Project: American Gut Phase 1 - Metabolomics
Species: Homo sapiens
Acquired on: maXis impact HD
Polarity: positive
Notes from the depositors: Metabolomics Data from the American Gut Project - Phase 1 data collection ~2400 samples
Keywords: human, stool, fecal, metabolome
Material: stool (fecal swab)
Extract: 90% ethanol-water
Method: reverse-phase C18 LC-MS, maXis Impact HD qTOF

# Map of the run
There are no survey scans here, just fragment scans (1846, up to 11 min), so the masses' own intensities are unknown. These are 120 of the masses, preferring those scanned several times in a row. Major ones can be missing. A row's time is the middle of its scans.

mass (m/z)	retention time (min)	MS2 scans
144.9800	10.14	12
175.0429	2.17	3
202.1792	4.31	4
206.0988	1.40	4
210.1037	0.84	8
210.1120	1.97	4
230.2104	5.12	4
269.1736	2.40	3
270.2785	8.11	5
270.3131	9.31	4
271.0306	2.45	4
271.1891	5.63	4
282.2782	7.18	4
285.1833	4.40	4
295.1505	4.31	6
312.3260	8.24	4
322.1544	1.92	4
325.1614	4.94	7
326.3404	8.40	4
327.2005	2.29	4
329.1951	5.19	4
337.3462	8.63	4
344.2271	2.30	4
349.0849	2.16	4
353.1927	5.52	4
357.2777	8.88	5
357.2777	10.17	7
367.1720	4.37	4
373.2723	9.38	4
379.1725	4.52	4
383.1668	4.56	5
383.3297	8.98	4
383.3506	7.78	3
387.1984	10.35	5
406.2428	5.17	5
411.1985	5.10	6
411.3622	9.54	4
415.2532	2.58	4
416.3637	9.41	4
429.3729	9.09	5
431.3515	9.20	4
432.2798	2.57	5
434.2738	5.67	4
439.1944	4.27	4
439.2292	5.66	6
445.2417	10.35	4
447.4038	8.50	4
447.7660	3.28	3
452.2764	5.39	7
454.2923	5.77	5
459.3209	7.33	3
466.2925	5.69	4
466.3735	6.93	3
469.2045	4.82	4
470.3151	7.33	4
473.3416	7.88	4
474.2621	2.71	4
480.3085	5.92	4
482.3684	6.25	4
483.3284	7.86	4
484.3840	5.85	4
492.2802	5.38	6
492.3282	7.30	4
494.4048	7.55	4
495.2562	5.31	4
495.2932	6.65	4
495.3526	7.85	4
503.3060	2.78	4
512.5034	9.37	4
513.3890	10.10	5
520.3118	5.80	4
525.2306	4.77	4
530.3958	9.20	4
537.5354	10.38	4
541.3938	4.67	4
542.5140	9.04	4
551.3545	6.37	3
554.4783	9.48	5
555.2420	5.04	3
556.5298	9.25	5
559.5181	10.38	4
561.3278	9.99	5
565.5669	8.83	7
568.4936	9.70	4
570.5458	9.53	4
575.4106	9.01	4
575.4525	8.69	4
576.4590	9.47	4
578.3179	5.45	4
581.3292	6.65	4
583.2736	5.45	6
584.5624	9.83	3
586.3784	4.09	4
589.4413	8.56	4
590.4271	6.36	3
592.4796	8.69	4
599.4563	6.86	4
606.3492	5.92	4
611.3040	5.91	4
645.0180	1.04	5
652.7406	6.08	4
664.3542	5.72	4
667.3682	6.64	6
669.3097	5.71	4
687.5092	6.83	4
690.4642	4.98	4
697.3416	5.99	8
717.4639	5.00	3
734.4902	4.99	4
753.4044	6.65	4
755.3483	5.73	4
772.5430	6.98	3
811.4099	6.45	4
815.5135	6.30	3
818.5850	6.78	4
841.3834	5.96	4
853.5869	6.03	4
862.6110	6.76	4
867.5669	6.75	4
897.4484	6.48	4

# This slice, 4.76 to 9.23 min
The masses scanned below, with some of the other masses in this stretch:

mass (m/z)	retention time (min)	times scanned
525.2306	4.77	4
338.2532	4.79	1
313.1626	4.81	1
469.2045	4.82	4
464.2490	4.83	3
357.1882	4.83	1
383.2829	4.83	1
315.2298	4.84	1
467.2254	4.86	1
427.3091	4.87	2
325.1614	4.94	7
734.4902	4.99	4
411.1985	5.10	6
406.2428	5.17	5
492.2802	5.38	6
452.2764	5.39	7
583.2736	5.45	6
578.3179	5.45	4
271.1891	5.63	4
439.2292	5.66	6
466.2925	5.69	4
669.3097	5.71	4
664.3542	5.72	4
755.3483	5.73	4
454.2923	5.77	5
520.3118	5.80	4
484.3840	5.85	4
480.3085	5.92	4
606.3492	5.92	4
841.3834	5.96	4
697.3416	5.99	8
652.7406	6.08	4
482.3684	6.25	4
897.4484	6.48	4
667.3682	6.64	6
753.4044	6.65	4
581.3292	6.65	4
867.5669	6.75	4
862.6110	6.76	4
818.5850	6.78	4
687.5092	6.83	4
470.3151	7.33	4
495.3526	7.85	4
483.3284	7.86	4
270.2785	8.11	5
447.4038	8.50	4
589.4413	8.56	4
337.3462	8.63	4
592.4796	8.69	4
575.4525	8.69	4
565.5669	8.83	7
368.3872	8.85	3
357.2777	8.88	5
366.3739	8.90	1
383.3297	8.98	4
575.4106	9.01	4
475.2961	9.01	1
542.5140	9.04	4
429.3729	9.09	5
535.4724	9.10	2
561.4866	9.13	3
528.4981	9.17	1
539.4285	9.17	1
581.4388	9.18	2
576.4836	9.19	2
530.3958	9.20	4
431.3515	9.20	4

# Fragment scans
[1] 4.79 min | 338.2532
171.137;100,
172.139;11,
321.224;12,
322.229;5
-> Composition C16H36NO6+; not identified further. This ion alone may not settle the call.

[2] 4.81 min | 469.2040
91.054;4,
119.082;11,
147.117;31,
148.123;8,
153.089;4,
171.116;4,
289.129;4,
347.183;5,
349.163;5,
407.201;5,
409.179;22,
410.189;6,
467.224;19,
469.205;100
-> Fragments with one fitting formula: 171.116 C13H15+, 147.117 C11H15+, 91.054 C7H7+.

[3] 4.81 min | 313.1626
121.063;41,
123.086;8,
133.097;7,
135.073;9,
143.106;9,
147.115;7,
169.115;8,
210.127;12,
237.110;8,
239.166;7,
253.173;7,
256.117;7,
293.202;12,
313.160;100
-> Fragments with one fitting formula: 133.097 C5H13N2O2+.

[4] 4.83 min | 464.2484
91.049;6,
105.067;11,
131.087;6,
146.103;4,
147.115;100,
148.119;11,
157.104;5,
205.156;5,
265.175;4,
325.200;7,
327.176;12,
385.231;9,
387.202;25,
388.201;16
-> Tentative composition C21H38NO10+. A better scan would help confirm this.

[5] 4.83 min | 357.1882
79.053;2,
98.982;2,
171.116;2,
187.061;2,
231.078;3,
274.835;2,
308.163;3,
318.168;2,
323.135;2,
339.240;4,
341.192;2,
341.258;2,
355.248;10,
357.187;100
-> Fragments with one fitting formula: 171.116 C13H15+.

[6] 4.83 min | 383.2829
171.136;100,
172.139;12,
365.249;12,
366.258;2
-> Candidate ion formulas, none certain: C20H39N4OS+ 0.55. Top candidate: [M+H]+ of C20H38N4OS.

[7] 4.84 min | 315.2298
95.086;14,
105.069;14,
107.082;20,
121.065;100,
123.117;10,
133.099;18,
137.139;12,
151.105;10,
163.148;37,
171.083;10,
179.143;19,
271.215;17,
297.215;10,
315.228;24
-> Ion C21H31O2+, likely [M+H]+ of C21H30O2; structure open. A better scan would help confirm this. (p = 0.75).
Possible structures for C21H30O2 [M+H]+ (probability):
CCC1(O)CCC2C3CCC4=CC(=O)C=CC4(C)C3CCC21C 0.11
CC1CC2C3CCC4=CC(=O)C=CC4(C)C3CCC2(C)C1(C)O 0.06
CC1CC2(C)C(CCC2(C)O)C2CCC3=CC(=O)C=CC3(C)C12 0.05
17beta-Hydroxy-7alpha,17-dimethylandrosta-1,4-dien-3-one, CC1CC2=CC(=O)C=CC2(C)C2CCC3(C)C(CCC3(C)O)C12 0.04
something else 0.74
Peak assignments:
95.086 = C7H11+
105.069 = C8H9+
121.065 = C8H9O+ loss of C13H22O
123.117 = C9H15+ loss of C12H16O2
163.148 = C12H19+ loss of C9H12O2
179.143 = C12H19O+ loss of C9H12O
315.228 = C21H31O2+ (precursor)

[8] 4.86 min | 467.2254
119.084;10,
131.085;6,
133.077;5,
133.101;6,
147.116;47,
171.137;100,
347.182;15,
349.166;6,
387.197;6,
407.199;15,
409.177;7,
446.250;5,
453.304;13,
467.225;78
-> Tentative composition C22H36NaO9+. A better scan would help confirm this. (p = 0.76).
Peak assignments:
131.085 = C10H11+
133.101 = C10H13+
147.116 = C11H15+
171.137 = C10H19O2+
347.182 = C18H28NaO5+ loss of C4H8O4
387.197 = C17H32NaO8+ loss of C5H4O
467.225 = C22H36NaO9+ (precursor)

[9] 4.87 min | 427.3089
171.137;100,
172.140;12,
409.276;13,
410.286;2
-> Candidate ion formulas, none certain: C22H43N4O2S+ 0.13; C25H39N4O2+ 0.12.

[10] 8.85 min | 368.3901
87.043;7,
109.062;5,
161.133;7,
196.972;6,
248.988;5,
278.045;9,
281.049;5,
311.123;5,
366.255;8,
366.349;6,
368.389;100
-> Tentative composition C24H50NO+. A better scan would help confirm this.

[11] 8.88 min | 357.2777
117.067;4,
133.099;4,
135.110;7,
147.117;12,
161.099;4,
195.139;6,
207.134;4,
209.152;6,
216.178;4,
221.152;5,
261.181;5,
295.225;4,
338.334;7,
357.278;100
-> Composition C24H37O2+; not identified further. A better scan would help confirm this.

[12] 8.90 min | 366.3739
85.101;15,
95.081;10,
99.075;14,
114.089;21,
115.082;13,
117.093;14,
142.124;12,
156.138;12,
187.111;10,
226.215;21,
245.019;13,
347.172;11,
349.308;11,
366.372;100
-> Tentative composition C24H48NO+. A better scan would help confirm this.

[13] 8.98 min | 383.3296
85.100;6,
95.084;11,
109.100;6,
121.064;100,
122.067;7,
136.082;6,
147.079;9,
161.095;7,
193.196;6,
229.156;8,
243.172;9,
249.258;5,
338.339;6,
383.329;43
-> Tentative composition C27H43O+. A better scan would help confirm this. (p = 0.85).
Possible structures for C27H42O [M+H]+ (probability):
CC(C)CCCC(C)C1CCC2C3CC=C4C(=O)C=CCC4(C)C3CCC12C 0.10
CC(C)CCCC(C)C1CCC2C3CCC4=CC=CC(=O)C4(C)C3CCC12C 0.08
Cc1cc(O)cc2c1C1CCC3(C)C(C(C)CCCC(C)C)CCC3C1CC2 0.08
CC(C)CCCC(C)C1CCC2C3CCC4=CC(=O)C=CC4(C)C3CCC12C 0.06
something else 0.68
Peak assignments:
95.084 = C7H11+
109.100 = C8H13+
121.064 = C8H9O+
249.258 = C18H33+ loss of C9H10O
383.329 = C27H43O+ (precursor)

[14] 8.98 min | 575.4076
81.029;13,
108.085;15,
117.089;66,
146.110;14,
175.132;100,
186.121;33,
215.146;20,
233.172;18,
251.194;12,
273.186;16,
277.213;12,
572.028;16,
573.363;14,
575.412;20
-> No annotation.

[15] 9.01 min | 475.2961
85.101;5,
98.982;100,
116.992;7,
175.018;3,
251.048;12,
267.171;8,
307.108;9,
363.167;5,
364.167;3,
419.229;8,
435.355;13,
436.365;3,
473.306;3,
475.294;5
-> Tentative composition C28H44O4P+. A better scan would help confirm this. Much of the strong signal is not assigned to this ion.

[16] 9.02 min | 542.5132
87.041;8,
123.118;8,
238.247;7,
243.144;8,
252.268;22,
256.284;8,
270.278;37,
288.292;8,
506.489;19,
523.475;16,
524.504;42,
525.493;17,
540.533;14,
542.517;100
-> Candidate ion formulas, none certain: C33H68NO4+ 0.77. Top candidate: [M+H]+ of C33H67NO4. Assuming C33H68NO4+: assigned product ions: 524.504 C33H66NO3+, 270.278 C17H36NO+, 252.268 C17H34N+. Losses from the precursor: 2 H2O to 506.489.

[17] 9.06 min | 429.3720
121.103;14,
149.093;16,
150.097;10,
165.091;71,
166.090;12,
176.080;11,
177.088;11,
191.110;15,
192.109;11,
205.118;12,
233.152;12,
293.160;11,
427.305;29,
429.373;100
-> Composition C29H49O2+; not identified further.

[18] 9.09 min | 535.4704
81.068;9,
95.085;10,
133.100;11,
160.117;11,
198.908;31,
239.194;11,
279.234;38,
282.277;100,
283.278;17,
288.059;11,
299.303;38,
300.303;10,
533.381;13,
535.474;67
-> Tentative composition C34H63O4+. A better scan would help confirm this. Much of the strong signal is not assigned to this ion.

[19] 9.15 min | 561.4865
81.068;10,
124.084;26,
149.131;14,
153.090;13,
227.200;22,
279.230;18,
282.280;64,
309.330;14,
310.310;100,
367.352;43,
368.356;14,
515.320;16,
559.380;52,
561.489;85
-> Tentative composition C36H65O4+. A better scan would help confirm this.

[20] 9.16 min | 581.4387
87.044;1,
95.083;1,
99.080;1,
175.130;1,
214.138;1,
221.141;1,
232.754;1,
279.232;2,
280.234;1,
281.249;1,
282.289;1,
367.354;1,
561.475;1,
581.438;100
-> Composition C32H62NaO7+; not identified further. This ion alone may not settle the call.

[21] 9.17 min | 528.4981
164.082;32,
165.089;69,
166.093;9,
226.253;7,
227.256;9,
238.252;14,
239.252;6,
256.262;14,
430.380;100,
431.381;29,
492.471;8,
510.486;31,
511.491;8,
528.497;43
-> Composition C32H66NO4+; not identified further. A better scan would help confirm this. Much of the strong signal is not assigned to this ion.

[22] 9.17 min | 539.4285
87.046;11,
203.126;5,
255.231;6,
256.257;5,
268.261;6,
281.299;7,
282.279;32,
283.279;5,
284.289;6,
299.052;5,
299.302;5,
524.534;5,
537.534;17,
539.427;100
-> Tentative composition C32H59O6+. The call may need more than this one scan.

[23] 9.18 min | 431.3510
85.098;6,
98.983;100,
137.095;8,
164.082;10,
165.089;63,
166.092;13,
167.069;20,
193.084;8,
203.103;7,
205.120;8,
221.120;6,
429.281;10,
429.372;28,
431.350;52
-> Tentative composition C28H47O3+. A better scan would help confirm this. Much of the strong signal is not assigned to this ion.

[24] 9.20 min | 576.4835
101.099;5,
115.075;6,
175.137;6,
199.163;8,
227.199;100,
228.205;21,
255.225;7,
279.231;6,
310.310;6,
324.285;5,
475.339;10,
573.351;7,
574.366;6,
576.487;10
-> Ion C32H66NO7+, likely [M+NH4]+ of C32H62O7; structure open. A better scan would help confirm this. (p = 0.72).
Possible structures for C32H62O7 [M+NH4]+ (probability):
CCCCCCCCCCCC(=O)OCCOCCOCCOCCOC(=O)CCCCCCCCCCC 0.24
something else 0.76
Peak assignments:
115.075 = C6H11O2+
227.199 = C14H27O2+
279.231 = C18H31O2+
310.310 = C20H40NO+
576.487 = C32H66NO7+ (precursor)

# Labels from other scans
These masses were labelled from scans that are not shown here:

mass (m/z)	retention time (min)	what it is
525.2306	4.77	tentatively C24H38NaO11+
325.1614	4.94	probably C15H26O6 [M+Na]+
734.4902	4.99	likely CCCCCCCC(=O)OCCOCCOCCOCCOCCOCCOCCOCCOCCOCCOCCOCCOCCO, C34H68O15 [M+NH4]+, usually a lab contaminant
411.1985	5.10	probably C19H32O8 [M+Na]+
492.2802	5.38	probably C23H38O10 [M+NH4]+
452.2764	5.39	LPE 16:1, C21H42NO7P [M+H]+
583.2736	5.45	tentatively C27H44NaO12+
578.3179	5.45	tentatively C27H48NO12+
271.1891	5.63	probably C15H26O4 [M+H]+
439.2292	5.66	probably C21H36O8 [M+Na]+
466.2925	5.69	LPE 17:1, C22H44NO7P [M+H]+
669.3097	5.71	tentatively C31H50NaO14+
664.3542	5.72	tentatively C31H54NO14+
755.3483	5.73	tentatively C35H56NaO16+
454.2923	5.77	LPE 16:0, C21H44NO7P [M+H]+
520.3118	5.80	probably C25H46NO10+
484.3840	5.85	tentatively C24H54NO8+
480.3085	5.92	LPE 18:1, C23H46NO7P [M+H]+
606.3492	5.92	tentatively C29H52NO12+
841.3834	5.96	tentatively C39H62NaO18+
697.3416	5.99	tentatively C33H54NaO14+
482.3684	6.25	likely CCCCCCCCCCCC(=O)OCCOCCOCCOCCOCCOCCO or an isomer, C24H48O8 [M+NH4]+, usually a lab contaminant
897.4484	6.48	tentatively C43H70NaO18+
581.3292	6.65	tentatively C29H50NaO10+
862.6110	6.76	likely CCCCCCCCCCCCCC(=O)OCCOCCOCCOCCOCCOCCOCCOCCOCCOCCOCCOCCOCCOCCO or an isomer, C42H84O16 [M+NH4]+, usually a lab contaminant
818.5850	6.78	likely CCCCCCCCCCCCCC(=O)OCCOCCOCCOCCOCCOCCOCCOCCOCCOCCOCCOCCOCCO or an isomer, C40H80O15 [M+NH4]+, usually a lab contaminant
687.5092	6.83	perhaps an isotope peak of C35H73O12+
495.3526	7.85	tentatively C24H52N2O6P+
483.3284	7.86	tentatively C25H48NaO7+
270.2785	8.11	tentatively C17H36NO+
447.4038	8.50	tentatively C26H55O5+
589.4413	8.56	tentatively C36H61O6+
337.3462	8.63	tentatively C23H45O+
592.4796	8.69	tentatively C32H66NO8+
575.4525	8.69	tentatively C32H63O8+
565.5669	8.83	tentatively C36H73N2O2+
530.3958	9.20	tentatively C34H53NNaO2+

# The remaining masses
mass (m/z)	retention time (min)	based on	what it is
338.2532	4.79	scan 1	probably C16H36NO6+
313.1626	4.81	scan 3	no label
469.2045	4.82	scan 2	no label
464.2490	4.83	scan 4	tentatively C21H38NO10+
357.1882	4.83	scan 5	no label
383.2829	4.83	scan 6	no label
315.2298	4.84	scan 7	probably C21H30O2 [M+H]+
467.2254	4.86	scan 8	tentatively C22H36NaO9+
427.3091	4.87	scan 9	no label
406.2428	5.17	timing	probably [M+NH4]+ of the molecule that gives 411.1985 (C19H32O8)
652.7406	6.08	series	likely an ethoxylated polymer, in a series 44.026 Da apart in neutral mass
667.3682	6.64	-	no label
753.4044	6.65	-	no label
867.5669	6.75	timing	probably [M+Na]+ of the molecule that gives 862.6110 (C42H84O16), usually a lab contaminant
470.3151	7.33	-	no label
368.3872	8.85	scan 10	tentatively C24H50NO+
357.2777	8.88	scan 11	probably C24H37O2+
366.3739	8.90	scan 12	tentatively C24H48NO+
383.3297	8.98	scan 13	tentatively C27H43O+
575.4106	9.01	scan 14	no label
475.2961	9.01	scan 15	tentatively C28H44O4P+ (the spectrum may be mixed)
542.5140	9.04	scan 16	no label
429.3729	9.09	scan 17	probably C29H49O2+
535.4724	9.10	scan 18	tentatively C34H63O4+ (the spectrum may be mixed)
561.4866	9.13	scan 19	tentatively C36H65O4+
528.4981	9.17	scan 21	probably C32H66NO4+ (the spectrum may be mixed)
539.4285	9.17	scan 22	tentatively C32H59O6+
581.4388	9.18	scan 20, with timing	probably [M+Na]+ of the molecule that gives 576.4836 (C32H62O7)
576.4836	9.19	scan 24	probably C32H62O7 [M+NH4]+
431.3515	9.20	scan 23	tentatively C28H47O3+ (the spectrum may be mixed)

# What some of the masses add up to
- At 5.10 min, 2 masses probably come from one molecule, C19H32O8: 411.1985 [M+Na]+ and 406.2428 [M+NH4]+.
- At 6.76 min, 2 masses probably come from one molecule, likely CCCCCCCCCCCCCC(=O)OCCOCCOCCOCCOCCOCCOCCOCCOCCOCCOCCOCCOCCOCCO or an isomer (C42H84O16), usually a lab contaminant: 862.6110 [M+NH4]+ and 867.5669 [M+Na]+.
- At 9.19 min, 2 masses probably come from one molecule, C32H62O7: 576.4836 [M+NH4]+ and 581.4388 [M+Na]+.